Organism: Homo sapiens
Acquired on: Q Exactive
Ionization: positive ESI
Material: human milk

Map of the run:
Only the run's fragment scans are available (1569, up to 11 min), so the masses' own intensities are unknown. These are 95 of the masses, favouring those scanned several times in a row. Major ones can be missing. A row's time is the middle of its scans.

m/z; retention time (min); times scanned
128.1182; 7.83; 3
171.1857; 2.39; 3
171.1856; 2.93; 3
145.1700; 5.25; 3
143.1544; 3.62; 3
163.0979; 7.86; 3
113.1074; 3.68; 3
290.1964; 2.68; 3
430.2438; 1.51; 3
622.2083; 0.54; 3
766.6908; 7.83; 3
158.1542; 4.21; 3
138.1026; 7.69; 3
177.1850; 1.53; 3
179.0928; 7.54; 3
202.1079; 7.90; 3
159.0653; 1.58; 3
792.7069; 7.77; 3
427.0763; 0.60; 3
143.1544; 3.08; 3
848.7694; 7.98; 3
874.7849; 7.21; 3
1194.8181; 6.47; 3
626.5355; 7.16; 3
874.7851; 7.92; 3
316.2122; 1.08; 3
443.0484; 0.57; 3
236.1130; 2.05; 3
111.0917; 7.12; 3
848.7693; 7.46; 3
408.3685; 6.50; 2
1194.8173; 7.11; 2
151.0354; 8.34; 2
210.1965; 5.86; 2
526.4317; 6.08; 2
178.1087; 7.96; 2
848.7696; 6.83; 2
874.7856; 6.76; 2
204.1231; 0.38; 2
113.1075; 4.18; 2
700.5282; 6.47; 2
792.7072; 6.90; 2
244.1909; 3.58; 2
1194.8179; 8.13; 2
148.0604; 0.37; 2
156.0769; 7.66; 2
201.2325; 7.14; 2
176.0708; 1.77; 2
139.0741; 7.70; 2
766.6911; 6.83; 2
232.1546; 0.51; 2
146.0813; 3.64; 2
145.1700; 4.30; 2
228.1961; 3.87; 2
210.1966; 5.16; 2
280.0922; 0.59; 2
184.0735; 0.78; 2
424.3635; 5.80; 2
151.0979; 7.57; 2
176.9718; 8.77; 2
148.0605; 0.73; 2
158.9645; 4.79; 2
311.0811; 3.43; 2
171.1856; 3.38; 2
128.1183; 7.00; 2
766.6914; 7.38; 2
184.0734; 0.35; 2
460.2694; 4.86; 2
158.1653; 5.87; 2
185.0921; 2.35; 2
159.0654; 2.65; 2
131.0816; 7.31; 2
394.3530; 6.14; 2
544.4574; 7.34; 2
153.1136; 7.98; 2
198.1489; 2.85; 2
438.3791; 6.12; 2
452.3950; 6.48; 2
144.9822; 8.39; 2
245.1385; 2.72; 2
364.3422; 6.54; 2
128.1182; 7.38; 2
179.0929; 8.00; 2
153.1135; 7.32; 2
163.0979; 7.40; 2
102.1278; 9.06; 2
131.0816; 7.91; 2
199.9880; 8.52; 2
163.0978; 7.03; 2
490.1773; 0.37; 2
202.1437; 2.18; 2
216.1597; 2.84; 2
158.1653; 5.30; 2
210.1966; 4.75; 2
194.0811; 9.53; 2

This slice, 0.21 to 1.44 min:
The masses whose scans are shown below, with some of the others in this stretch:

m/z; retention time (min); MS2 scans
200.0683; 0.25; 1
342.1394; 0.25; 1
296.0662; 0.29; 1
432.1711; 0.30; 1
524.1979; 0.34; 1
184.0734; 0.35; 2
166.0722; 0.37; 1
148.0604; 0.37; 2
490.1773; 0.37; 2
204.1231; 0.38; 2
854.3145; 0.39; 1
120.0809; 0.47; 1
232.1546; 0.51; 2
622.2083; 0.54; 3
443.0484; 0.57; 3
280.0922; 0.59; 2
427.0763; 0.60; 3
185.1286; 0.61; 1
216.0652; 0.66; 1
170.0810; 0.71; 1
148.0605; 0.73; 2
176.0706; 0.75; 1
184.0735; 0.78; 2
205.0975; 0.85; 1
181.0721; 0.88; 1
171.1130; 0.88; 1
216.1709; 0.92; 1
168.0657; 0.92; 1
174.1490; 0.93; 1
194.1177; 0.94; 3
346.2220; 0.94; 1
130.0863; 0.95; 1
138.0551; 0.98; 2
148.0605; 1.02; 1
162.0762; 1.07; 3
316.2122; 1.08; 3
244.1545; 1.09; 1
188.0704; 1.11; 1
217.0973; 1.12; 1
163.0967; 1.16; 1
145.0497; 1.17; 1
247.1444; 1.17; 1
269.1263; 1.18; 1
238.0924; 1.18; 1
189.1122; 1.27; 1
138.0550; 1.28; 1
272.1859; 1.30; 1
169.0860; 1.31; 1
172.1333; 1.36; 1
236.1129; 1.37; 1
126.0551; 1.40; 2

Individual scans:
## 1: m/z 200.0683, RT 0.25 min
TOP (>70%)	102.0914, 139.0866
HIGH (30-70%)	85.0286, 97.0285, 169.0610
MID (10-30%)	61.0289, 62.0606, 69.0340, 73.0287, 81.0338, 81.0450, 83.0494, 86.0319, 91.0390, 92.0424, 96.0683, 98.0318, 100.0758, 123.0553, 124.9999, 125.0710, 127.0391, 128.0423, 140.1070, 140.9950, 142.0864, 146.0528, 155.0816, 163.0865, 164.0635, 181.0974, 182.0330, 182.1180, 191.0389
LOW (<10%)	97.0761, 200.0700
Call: Ion formula probably C7H15KNO3+. Another ion of the same compound would help confirm this.

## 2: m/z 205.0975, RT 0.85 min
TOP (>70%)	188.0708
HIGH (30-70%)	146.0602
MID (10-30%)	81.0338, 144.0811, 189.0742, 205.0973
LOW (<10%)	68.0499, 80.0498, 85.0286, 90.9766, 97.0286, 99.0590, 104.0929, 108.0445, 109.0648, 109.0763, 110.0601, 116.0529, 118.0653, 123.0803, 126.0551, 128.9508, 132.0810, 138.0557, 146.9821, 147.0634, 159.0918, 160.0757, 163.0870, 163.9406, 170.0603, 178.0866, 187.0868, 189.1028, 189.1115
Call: [M+H]+ of C11H12N2O2. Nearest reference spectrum Tryptophan, NC(Cc1c[nH]c2ccccc12)C(=O)O; the fit is partial, so an isomer is as likely. Ambiguous: O=C(O)CNCc1c[nH]c2ccccc12 fits too. (Organoheterocyclic compounds > Indoles and derivatives).
Fragment ions:
m/z 118.0653 C8H8N+ (loss of C3H5NO2)
m/z 132.0810 C9H10N+ (loss of C2H3NO2)
m/z 144.0811 C10H10N+ (loss of CH3NO2)
m/z 146.0602 C9H8NO+ (loss of C2H5NO)
m/z 159.0918 C10H11N2+ (loss of CH2O2)
m/z 160.0757 C10H10NO+ (loss of CH3NO)
m/z 170.0603 C11H8NO+ (loss of H2O + NH3)
m/z 188.0708 C11H10NO2+ (loss of NH3)
m/z 205.0973 precursor

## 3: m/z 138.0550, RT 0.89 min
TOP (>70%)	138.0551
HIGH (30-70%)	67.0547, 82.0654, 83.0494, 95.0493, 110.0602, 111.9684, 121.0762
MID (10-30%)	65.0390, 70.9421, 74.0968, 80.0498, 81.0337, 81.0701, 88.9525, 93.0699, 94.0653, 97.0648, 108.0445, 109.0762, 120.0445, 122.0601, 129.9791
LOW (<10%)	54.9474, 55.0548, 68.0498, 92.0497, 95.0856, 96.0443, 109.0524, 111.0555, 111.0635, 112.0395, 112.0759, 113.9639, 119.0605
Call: Composition C7H8NO2+; not identified further. Confidence 0.99.
Fragment ions:
m/z 55.0548 C4H7+ (loss of C3HNO2)
m/z 65.0390 C5H5+ (loss of C2H3NO2)
m/z 67.0547 C5H7+ (loss of C2HNO2)
m/z 68.0498 C4H6N+ (loss of C3H2O2)
m/z 80.0498 C5H6N+ (loss of C2H2O2)
m/z 81.0337 C5H5O+ (loss of C2H3NO)
m/z 82.0654 C5H8N+ (loss of C2O2)
m/z 83.0494 C5H7O+ (loss of C2HNO)
m/z 92.0497 C6H6N+ (loss of CH2O2)
m/z 94.0653 C6H8N+ (loss of CO2)
m/z 95.0493 C6H7O+ (loss of HNCO)
m/z 96.0443 C5H6NO+ (loss of C2H2O)
m/z 108.0445 C6H6NO+ (loss of CH2O)
m/z 110.0602 C6H8NO+ (loss of CO)
m/z 112.0395 C5H6NO2+ (loss of C2H2)
m/z 120.0445 C7H6NO+ (loss of H2O)
m/z 138.0551 precursor

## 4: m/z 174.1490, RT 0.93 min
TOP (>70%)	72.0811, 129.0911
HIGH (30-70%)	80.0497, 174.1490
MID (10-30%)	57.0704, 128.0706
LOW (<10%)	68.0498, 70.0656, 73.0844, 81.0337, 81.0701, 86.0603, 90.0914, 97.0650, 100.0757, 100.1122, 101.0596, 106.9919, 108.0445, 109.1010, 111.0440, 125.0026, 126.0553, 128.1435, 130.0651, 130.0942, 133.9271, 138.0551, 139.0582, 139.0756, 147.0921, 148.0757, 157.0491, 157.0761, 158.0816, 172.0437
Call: C9H20NO2+; most likely C9H19NO2 as [M+H]+. No structure assigned. Confidence 0.93.
Fragment ions:
m/z 57.0704 C4H9+
m/z 68.0498 C4H6N+
m/z 70.0656 C4H8N+
m/z 72.0811 C4H10N+
m/z 80.0497 C5H6N+
m/z 81.0337 C5H5O+
m/z 81.0701 C6H9+
m/z 86.0603 C4H8NO+ (loss of C5H12O)
m/z 90.0914 C4H12NO+ (loss of C5H8O)
m/z 97.0650 C6H9O+
m/z 100.0757 C5H10NO+ (loss of C4H10O)
m/z 100.1122 C6H14N+ (loss of C3H6O2)
m/z 101.0596 C5H9O2+ (loss of C4H11N)
m/z 109.1010 C8H13+
m/z 128.1435 C8H18N+ (loss of CH2O2)
m/z 129.0911 C7H13O2+ (loss of C2H7N)
m/z 174.1490 precursor

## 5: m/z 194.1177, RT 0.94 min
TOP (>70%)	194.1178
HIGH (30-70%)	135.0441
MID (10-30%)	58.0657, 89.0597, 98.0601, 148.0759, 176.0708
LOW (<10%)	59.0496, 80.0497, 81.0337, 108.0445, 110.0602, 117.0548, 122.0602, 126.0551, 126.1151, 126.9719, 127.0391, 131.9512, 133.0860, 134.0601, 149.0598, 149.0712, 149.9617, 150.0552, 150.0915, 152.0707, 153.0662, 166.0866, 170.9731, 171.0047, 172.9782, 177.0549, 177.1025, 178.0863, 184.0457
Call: Composition C11H16NO2+; not identified further. Confidence 0.99.
Fragment ions:
m/z 58.0657 C3H8N+
m/z 59.0496 C3H7O+
m/z 80.0497 C5H6N+
m/z 81.0337 C5H5O+
m/z 98.0601 C5H8NO+ (loss of C6H8O)
m/z 108.0445 C6H6NO+ (loss of C5H10O)
m/z 110.0602 C6H8NO+ (loss of C5H8O)
m/z 122.0602 C7H8NO+ (loss of C4H8O)
m/z 126.0551 C6H8NO2+ (loss of C5H8)
m/z 134.0601 C8H8NO+ (loss of C3H8O)
m/z 135.0441 C8H7O2+ (loss of C3H9N)
m/z 148.0759 C9H10NO+ (loss of C2H6O)
m/z 149.0598 C9H9O2+ (loss of C2H7N)
m/z 150.0552 C8H8NO2+ (loss of C3H8)
m/z 150.0915 C9H12NO+ (loss of C2H4O)
m/z 152.0707 C8H10NO2+ (loss of C3H6)
m/z 166.0866 C9H12NO2+ (loss of C2H4)
m/z 178.0863 C10H12NO2+ (loss of CH4)
m/z 194.1178 precursor
Chance of each structure:
21% (3-carboxyphenyl)methyl-trimethylazanium, C[N+](C)(C)Cc1cccc(C(=O)O)c1 as [M]+
15% (4-carboxyphenyl)methyl-trimethylazanium, C[N+](C)(C)Cc1ccc(C(=O)O)cc1 as [M]+
8% 1,3-Benzodioxolylbutanamine, CCC(N)Cc1ccc2c(c1)OCO2 as [M+H]+
3% C[N+](C)(C)Cc1ccc2c(c1)OCO2 as [M]+ (in silico)
53% other

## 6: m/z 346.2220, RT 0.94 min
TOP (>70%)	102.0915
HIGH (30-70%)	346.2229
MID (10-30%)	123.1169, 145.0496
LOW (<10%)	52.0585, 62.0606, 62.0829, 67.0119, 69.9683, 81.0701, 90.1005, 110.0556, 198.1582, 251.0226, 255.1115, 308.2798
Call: C17H32NO6+; most likely C17H31NO6 as [M+H]+. No structure assigned. Confidence 0.95.
Fragment ions:
m/z 62.0606 C2H8NO+
m/z 81.0701 C6H9+
m/z 102.0915 C5H12NO+
m/z 123.1169 C9H15+
m/z 145.0496 C6H9O4+
m/z 346.2229 precursor
Chance of each structure for C17H31NO6 [M+H]+:
16% CC1(C)CC(OC(=O)CCC(=O)OCCO)CC(C)(C)N1CCO (in silico)
5% CC1(C)CC(OCCOC(=O)CCC(=O)O)CC(C)(C)N1CCO (in silico)
79% other

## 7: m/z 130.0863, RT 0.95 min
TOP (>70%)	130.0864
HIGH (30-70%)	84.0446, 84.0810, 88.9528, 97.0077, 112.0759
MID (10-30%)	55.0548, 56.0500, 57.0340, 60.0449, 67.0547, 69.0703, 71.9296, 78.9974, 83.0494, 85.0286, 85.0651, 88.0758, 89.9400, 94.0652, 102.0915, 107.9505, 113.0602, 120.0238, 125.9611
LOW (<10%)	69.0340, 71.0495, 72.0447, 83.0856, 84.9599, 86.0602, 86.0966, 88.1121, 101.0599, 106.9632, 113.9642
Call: Composition C6H12NO2+; not identified further. Confidence 1.00.
Fragment ions:
m/z 55.0548 C4H7+ (loss of C2H5NO2)
m/z 56.0500 C3H6N+ (loss of C3H6O2)
m/z 57.0340 C3H5O+ (loss of C3H7NO)
m/z 60.0449 C2H6NO+ (loss of C4H6O)
m/z 67.0547 C5H7+ (loss of CH5NO2)
m/z 69.0340 C4H5O+ (loss of C2H7NO)
m/z 69.0703 C5H9+ (loss of CH3NO2)
m/z 71.0495 C4H7O+ (loss of C2H5NO)
m/z 72.0447 C3H6NO+ (loss of C3H6O)
m/z 83.0494 C5H7O+ (loss of CH5NO)
m/z 84.0446 C4H6NO+ (loss of C2H6O)
m/z 84.0810 C5H10N+ (loss of CH2O2)
m/z 85.0286 C4H5O2+ (loss of C2H7N)
m/z 85.0651 C5H9O+ (loss of CH3NO)
m/z 86.0602 C4H8NO+ (loss of C2H4O)
m/z 86.0966 C5H12N+ (loss of CO2)
m/z 88.0758 C4H10NO+ (loss of C2H2O)
m/z 94.0652 C6H8N+ (loss of 2 H2O)
m/z 101.0599 C5H9O2+ (loss of CH3N)
m/z 102.0915 C5H12NO+ (loss of CO)
m/z 112.0759 C6H10NO+ (loss of H2O)
m/z 113.0602 C6H9O2+ (loss of NH3)
m/z 130.0864 precursor

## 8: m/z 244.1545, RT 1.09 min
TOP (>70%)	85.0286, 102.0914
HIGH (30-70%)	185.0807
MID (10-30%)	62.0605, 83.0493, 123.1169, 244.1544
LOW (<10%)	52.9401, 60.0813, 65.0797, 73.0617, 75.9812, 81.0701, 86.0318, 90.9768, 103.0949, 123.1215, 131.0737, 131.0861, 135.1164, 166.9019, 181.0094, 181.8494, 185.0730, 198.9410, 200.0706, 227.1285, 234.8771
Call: Lipid: CAR 5:1 (C12H21NO4, [M+H]+). The chain is known only by its carbons and double bonds.
Fragment ions:
m/z 60.0813 C3H10N+
m/z 62.0605 C2H8NO+
m/z 81.0701 C6H9+
m/z 83.0493 C5H7O+
m/z 85.0286 C4H5O2+
m/z 102.0914 C5H12NO+
m/z 123.1169 C9H15+
m/z 131.0861 C10H11+
m/z 135.1164 C10H15+
m/z 185.0807 C9H13O4+ (loss of C3H9N)
m/z 227.1285 C12H19O4+ (loss of NH3)
m/z 244.1544 precursor

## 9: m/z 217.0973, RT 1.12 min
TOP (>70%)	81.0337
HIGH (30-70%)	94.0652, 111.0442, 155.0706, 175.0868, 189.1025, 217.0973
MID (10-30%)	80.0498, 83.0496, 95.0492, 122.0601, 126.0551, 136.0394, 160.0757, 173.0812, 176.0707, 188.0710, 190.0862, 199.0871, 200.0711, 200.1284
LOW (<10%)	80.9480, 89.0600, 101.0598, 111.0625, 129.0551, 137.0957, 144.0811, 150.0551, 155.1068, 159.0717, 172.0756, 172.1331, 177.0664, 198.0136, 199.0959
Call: Composition C12H13N2O2+; not identified further. Confidence 0.99.
Fragment ions:
m/z 80.0498 C5H6N+
m/z 81.0337 C5H5O+
m/z 83.0496 C5H7O+
m/z 94.0652 C6H8N+
m/z 95.0492 C6H7O+
m/z 101.0598 C5H9O2+
m/z 111.0442 C6H7O2+
m/z 122.0601 C7H8NO+ (loss of C5H5NO)
m/z 126.0551 C6H8NO2+ (loss of C6H5N)
m/z 136.0394 C7H6NO2+ (loss of C5H7N)
m/z 144.0811 C10H10N+ (loss of C2H3NO2)
m/z 150.0551 C8H8NO2+ (loss of C4H5N)
m/z 160.0757 C10H10NO+ (loss of C2H3NO)
m/z 172.0756 C11H10NO+ (loss of CH3NO)
m/z 175.0868 C10H11N2O+ (loss of C2H2O)
m/z 176.0707 C10H10NO2+ (loss of C2H3N)
m/z 177.0664 C9H9N2O2+ (loss of C3H4)
m/z 188.0710 C11H10NO2+ (loss of CH3N)
m/z 189.1025 C11H13N2O+ (loss of CO)
m/z 190.0862 C11H12NO2+ (loss of HCN)
m/z 199.0871 C12H11N2O+ (loss of H2O)
m/z 200.0711 C12H10NO2+ (loss of NH3)
m/z 217.0973 precursor

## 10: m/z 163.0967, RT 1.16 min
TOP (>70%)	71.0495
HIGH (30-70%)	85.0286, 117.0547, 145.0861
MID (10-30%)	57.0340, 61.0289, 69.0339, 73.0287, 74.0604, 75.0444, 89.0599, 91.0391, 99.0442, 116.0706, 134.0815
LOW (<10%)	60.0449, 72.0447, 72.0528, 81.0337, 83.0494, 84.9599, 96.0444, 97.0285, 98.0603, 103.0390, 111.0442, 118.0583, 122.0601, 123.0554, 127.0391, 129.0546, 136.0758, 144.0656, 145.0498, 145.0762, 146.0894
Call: Composition C7H15O4+; not identified further. Confidence 1.00.
Fragment ions:
m/z 57.0340 C3H5O+
m/z 61.0289 C2H5O2+
m/z 69.0339 C4H5O+
m/z 71.0495 C4H7O+ (loss of C3H8O3)
m/z 73.0287 C3H5O2+ (loss of C4H10O2)
m/z 75.0444 C3H7O2+ (loss of C4H8O2)
m/z 81.0337 C5H5O+
m/z 83.0494 C5H7O+
m/z 85.0286 C4H5O2+
m/z 89.0599 C4H9O2+ (loss of C3H6O2)
m/z 91.0391 C3H7O3+ (loss of C4H8O)
m/z 97.0285 C5H5O2+
m/z 99.0442 C5H7O2+
m/z 103.0390 C4H7O3+ (loss of C3H8O)
m/z 111.0442 C6H7O2+
m/z 117.0547 C5H9O3+ (loss of C2H6O)
m/z 129.0546 C6H9O3+
m/z 145.0861 C7H13O3+ (loss of H2O)

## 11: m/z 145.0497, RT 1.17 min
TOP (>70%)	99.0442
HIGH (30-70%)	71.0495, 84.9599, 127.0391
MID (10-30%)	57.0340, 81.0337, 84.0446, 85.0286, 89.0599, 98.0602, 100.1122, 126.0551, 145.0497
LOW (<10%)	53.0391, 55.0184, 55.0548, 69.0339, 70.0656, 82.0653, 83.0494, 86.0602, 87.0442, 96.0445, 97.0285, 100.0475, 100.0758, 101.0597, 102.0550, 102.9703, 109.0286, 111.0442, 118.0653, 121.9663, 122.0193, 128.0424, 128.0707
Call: Composition C6H9O4+; not identified further. Confidence 1.00.
Fragment ions:
m/z 53.0391 C4H5+ (loss of C2H4O4)
m/z 55.0548 C4H7+ (loss of C2H2O4)
m/z 57.0340 C3H5O+ (loss of C3H4O3)
m/z 69.0339 C4H5O+ (loss of C2H4O3)
m/z 71.0495 C4H7O+ (loss of C2H2O3)
m/z 81.0337 C5H5O+ (loss of CH2O2 + H2O)
m/z 83.0494 C5H7O+ (loss of CH2O3)
m/z 85.0286 C4H5O2+ (loss of C2H4O2)
m/z 89.0599 C4H9O2+ (loss of C2O2)
m/z 97.0285 C5H5O2+ (loss of CH4O2)
m/z 99.0442 C5H7O2+ (loss of CH2O2)
m/z 101.0597 C5H9O2+ (loss of CO2)
m/z 109.0286 C6H5O2+ (loss of 2 H2O)
m/z 127.0391 C6H7O3+ (loss of H2O)
m/z 145.0497 precursor

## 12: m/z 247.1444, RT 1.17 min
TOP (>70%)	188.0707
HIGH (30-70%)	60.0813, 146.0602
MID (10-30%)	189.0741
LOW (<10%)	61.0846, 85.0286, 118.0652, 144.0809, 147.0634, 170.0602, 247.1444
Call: Level 2: Hypaphorine | C14H18N2O2 | [M+H]+ | C[N+](C)(C)C(Cc1c[nH]c2ccccc12)C(=O)[O-] Isomers are not excluded. Belongs to Carboxylic acids and derivatives.
Fragment ions:
m/z 60.0813 C3H10N+ protonated trimethylamine
m/z 118.0652 C8H8N+ from *c1c[nH]c2ccccc12
m/z 144.0809 C10H10N+
m/z 146.0602 C9H8NO+
m/z 170.0602 C11H8NO+
m/z 188.0707 C11H10NO2+ (loss of C3H9N)
m/z 247.1444 precursor

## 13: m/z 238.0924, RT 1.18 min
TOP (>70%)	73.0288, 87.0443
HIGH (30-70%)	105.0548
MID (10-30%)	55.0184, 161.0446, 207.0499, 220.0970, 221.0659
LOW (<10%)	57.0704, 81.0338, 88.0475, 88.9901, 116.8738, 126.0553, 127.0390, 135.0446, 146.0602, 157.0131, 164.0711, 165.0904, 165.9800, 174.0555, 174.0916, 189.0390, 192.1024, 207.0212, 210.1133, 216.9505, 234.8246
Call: C8H16NO7+; most likely C8H12O7 as [M+NH4]+. No structure assigned. Confidence 0.98.
Fragment ions:
m/z 55.0184 C3H3O+
m/z 73.0288 C3H5O2+
m/z 87.0443 C4H7O2+
m/z 105.0548 C4H9O3+
m/z 161.0446 C6H9O5+ (loss of C2H7NO2)
m/z 189.0390 C7H9O6+
m/z 207.0499 C7H11O7+ (loss of CH5N)
m/z 221.0659 C8H13O7+ (loss of NH3)

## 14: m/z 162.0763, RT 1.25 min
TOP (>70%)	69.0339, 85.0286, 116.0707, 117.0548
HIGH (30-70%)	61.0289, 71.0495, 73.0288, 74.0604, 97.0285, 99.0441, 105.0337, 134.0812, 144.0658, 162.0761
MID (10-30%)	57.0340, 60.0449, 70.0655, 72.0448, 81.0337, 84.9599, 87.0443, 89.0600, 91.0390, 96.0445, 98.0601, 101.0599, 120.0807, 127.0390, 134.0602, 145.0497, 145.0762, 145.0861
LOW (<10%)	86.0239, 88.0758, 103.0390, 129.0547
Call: Level 4: C6H11NO4 | [M+H]+.
Fragment ions:
m/z 57.0340 C3H5O+
m/z 60.0449 C2H6NO+
m/z 61.0289 C2H5O2+
m/z 69.0339 C4H5O+ (loss of C2H7NO3)
m/z 70.0655 C4H8N+ (loss of C2H4O4)
m/z 71.0495 C4H7O+ (loss of C2H5NO3)
m/z 72.0448 C3H6NO+ (loss of C3H6O3)
m/z 73.0288 C3H5O2+ (loss of C3H7NO2)
m/z 74.0604 C3H8NO+ (loss of C3H4O3)
m/z 81.0337 C5H5O+
m/z 85.0286 C4H5O2+ (loss of C2H7NO2)
m/z 86.0239 C3H4NO2+ (loss of C3H8O2)
m/z 87.0443 C4H7O2+ (loss of C2H5NO2)
m/z 88.0758 C4H10NO+ (loss of C2H2O3)
m/z 89.0600 C4H9O2+ (loss of C2H3NO2)
m/z 91.0390 C3H7O3+ (loss of C3H5NO)
m/z 96.0445 C5H6NO+
m/z 97.0285 C5H5O2+
m/z 98.0601 C5H8NO+ (loss of CH2O2 + H2O)
m/z 99.0441 C5H7O2+ (loss of CH5NO2)
m/z 101.0599 C5H9O2+ (loss of CH3NO2)
m/z 103.0390 C4H7O3+ (loss of C2H5NO)
m/z 116.0707 C5H10NO2+ (loss of CH2O2)
m/z 117.0548 C5H9O3+ (loss of CH3NO)
m/z 127.0390 C6H7O3+ (loss of H2O + NH3)
m/z 134.0812 C5H12NO3+ (loss of CO)
m/z 144.0658 C6H10NO3+ (loss of H2O)
m/z 145.0497 C6H9O4+ (loss of NH3)
m/z 162.0761 precursor

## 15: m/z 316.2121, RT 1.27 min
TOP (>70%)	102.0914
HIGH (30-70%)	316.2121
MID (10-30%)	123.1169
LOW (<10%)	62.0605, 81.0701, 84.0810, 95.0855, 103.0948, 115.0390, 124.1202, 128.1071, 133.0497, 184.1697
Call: C16H30NO5+; most likely C16H29NO5 as [M+H]+. No structure assigned. Confidence 0.92. Class: Fatty Acyls.
Fragment ions:
m/z 62.0605 C2H8NO+
m/z 81.0701 C6H9+
m/z 102.0914 C5H12NO+
m/z 123.1169 C9H15+
m/z 316.2121 precursor
Chance of each structure for C16H29NO5 [M+H]+:
11% COC(=O)CCC(=O)OCCN1C(C)(C)CC(O)CC1(C)C
3% CC1(C)CC(OC(=O)CCCC(=O)O)CC(C)(C)N1CCO (in silico)
3% COC(=O)CCC(=O)OC1CC(C)(C)N(CCO)C(C)(C)C1 (in silico)
83% other

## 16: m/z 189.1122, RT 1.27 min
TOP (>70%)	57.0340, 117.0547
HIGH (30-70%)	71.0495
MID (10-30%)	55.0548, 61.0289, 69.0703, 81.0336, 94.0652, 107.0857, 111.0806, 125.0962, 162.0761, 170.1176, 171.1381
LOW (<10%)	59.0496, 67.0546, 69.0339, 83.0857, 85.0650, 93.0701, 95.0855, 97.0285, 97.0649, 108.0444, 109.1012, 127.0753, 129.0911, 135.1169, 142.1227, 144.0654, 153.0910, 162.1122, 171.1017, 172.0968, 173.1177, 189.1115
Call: Composition C9H17O4+; not identified further. Confidence 0.99.
Fragment ions:
m/z 55.0548 C4H7+
m/z 57.0340 C3H5O+
m/z 59.0496 C3H7O+
m/z 61.0289 C2H5O2+
m/z 67.0546 C5H7+
m/z 69.0339 C4H5O+
m/z 69.0703 C5H9+
m/z 71.0495 C4H7O+
m/z 81.0336 C5H5O+
m/z 83.0857 C6H11+
m/z 85.0650 C5H9O+
m/z 93.0701 C7H9+
m/z 95.0855 C7H11+ (loss of C2H6O4)
m/z 97.0285 C5H5O2+
m/z 97.0649 C6H9O+ (loss of C3H8O3)
m/z 107.0857 C8H11+
m/z 109.1012 C8H13+ (loss of CH4O4)
m/z 111.0806 C7H11O+ (loss of C2H6O3)
m/z 117.0547 C5H9O3+ (loss of C4H8O)
m/z 125.0962 C8H13O+ (loss of CH2O2 + H2O)
m/z 127.0753 C7H11O2+ (loss of C2H6O2)
m/z 129.0911 C7H13O2+ (loss of C2H4O2)
m/z 153.0910 C9H13O2+ (loss of 2 H2O)
m/z 171.1017 C9H15O3+ (loss of H2O)
m/z 189.1115 precursor

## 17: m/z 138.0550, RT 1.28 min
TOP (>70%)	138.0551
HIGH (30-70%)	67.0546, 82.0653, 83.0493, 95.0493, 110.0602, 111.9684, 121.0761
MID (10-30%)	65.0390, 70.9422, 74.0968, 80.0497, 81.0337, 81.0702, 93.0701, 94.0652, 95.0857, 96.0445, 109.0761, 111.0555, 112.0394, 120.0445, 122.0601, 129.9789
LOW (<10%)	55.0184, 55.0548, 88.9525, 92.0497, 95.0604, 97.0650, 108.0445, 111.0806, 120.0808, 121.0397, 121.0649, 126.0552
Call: Composition C7H8NO2+; not identified further. Confidence 0.99.
Fragment ions:
m/z 55.0184 C3H3O+ (loss of C4H5NO)
m/z 55.0548 C4H7+ (loss of C3HNO2)
m/z 65.0390 C5H5+ (loss of C2H3NO2)
m/z 67.0546 C5H7+ (loss of C2HNO2)
m/z 80.0497 C5H6N+ (loss of C2H2O2)
m/z 81.0337 C5H5O+ (loss of C2H3NO)
m/z 82.0653 C5H8N+ (loss of C2O2)
m/z 83.0493 C5H7O+ (loss of C2HNO)
m/z 92.0497 C6H6N+ (loss of CH2O2)
m/z 94.0652 C6H8N+ (loss of CO2)
m/z 95.0493 C6H7O+ (loss of HNCO)
m/z 96.0445 C5H6NO+ (loss of C2H2O)
m/z 108.0445 C6H6NO+ (loss of CH2O)
m/z 110.0602 C6H8NO+ (loss of CO)
m/z 112.0394 C5H6NO2+ (loss of C2H2)
m/z 120.0445 C7H6NO+ (loss of H2O)
m/z 138.0551 precursor

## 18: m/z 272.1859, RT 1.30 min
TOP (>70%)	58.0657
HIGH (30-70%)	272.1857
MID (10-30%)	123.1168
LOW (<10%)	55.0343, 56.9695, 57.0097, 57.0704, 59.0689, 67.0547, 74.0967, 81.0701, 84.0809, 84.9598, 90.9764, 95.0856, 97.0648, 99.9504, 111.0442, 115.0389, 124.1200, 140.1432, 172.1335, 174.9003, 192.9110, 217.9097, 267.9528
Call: C14H26NO4+; most likely C14H25NO4 as [M+H]+. No structure assigned. Confidence 0.96. Class: Fatty Acyls.
Fragment ions:
m/z 58.0657 C3H8N+
m/z 81.0701 C6H9+
m/z 84.0809 C5H10N+
m/z 115.0389 C5H7O3+
m/z 123.1168 C9H15+
m/z 140.1432 C9H18N+
m/z 272.1857 precursor
Chance of each structure for C14H25NO4 [M+H]+:
25% COC(=O)CCC(=O)OC1CC(C)(C)NC(C)(C)C1
23% CC1(C)CC(OC(=O)CCCC(=O)O)CC(C)(C)N1
4% CC(CC(=O)OC1CC(C)(C)NC(C)(C)C1)C(=O)O
48% other

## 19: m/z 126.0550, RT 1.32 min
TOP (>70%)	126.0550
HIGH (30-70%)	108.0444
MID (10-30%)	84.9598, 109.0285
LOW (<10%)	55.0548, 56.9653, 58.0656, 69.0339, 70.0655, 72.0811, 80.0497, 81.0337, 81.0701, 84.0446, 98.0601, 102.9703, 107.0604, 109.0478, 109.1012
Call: C6H8NO2+; most likely C6H7NO2 as [M+H]+. No structure assigned. Confidence 0.96. Class: Phenols.
Fragment ions:
m/z 80.0497 C5H6N+ (loss of CH2O2)
m/z 81.0337 C5H5O+ (loss of CH3NO)
m/z 108.0444 C6H6NO+ (loss of H2O)
m/z 109.0285 C6H5O2+ (loss of NH3)
m/z 126.0550 precursor
Chance of each structure for C6H7NO2 [M+H]+:
6% 4-aminobenzene-1,3-diol, Nc1ccc(O)cc1O
6% 4-Aminocatechol, Nc1ccc(O)c(O)c1
6% 3-aminobenzene-1,2-diol, Nc1cccc(O)c1O
5% 2-aminobenzene-1,3-diol, Nc1c(O)cccc1O
4% aminohydroquinone, Nc1cc(O)ccc1O
73% other

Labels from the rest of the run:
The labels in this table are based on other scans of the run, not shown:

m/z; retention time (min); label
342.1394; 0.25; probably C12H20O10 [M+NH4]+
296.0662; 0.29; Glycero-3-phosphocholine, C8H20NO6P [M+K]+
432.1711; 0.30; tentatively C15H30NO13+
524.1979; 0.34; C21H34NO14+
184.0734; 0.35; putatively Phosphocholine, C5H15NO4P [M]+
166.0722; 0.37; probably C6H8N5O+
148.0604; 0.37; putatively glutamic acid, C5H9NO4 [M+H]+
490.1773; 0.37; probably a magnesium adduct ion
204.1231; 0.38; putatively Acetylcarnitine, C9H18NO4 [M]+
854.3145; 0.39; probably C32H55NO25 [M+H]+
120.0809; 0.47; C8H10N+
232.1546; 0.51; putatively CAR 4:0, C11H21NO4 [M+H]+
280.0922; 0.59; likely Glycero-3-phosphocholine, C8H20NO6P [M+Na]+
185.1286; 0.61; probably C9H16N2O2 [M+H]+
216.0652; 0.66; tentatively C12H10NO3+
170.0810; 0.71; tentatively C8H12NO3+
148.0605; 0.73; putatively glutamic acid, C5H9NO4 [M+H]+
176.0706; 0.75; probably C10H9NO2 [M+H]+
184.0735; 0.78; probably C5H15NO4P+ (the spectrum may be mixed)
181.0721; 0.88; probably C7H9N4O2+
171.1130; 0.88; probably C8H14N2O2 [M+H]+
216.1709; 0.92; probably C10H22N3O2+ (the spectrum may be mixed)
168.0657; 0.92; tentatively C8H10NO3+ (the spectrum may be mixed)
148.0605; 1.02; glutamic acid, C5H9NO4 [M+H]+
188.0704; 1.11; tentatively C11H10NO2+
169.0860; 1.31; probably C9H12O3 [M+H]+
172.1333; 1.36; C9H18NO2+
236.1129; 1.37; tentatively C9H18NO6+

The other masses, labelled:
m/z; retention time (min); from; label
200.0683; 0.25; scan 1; tentatively C7H15KNO3+
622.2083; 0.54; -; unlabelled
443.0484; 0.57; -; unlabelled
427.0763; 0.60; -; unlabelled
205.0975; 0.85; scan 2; tentatively Tryptophan or an isomer, C11H12N2O2 [M+H]+
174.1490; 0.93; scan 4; probably C9H19NO2 [M+H]+
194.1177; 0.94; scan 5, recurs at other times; C11H16NO2+ (perhaps background, or a peak's tail)
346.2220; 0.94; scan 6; probably C17H31NO6 [M+H]+
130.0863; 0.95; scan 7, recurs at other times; C6H12NO2+ (perhaps background, or a peak's tail)
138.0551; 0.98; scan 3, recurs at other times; C7H8NO2+ (perhaps background, or a peak's tail)
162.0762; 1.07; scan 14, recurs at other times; probably C6H11NO4 [M+H]+ (perhaps background, or a peak's tail)
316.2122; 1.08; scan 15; probably C16H29NO5 [M+H]+
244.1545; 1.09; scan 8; CAR 5:1, C12H21NO4 [M+H]+
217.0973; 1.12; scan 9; C12H13N2O2+
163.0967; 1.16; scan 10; C7H15O4+
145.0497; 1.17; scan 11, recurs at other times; C6H9O4+ (perhaps background, or a peak's tail)
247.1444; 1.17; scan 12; putatively Hypaphorine, C14H18N2O2 [M+H]+
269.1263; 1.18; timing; probably [M+Na]+ of the molecule that gives 247.1444 (putatively Hypaphorine)
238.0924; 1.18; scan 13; probably C8H12O7 [M+NH4]+
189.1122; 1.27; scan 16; C9H17O4+
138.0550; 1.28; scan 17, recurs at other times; C7H8NO2+ (perhaps background, or a peak's tail)
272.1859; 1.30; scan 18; probably C14H25NO4 [M+H]+
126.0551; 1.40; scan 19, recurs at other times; probably C6H7NO2 [M+H]+ (perhaps background, or a peak's tail)

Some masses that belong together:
- At 1.17 min, 2 masses probably come from one molecule, putatively Hypaphorine (C14H18N2O2): 247.1444 [M+H]+ and 269.1263 [M+Na]+.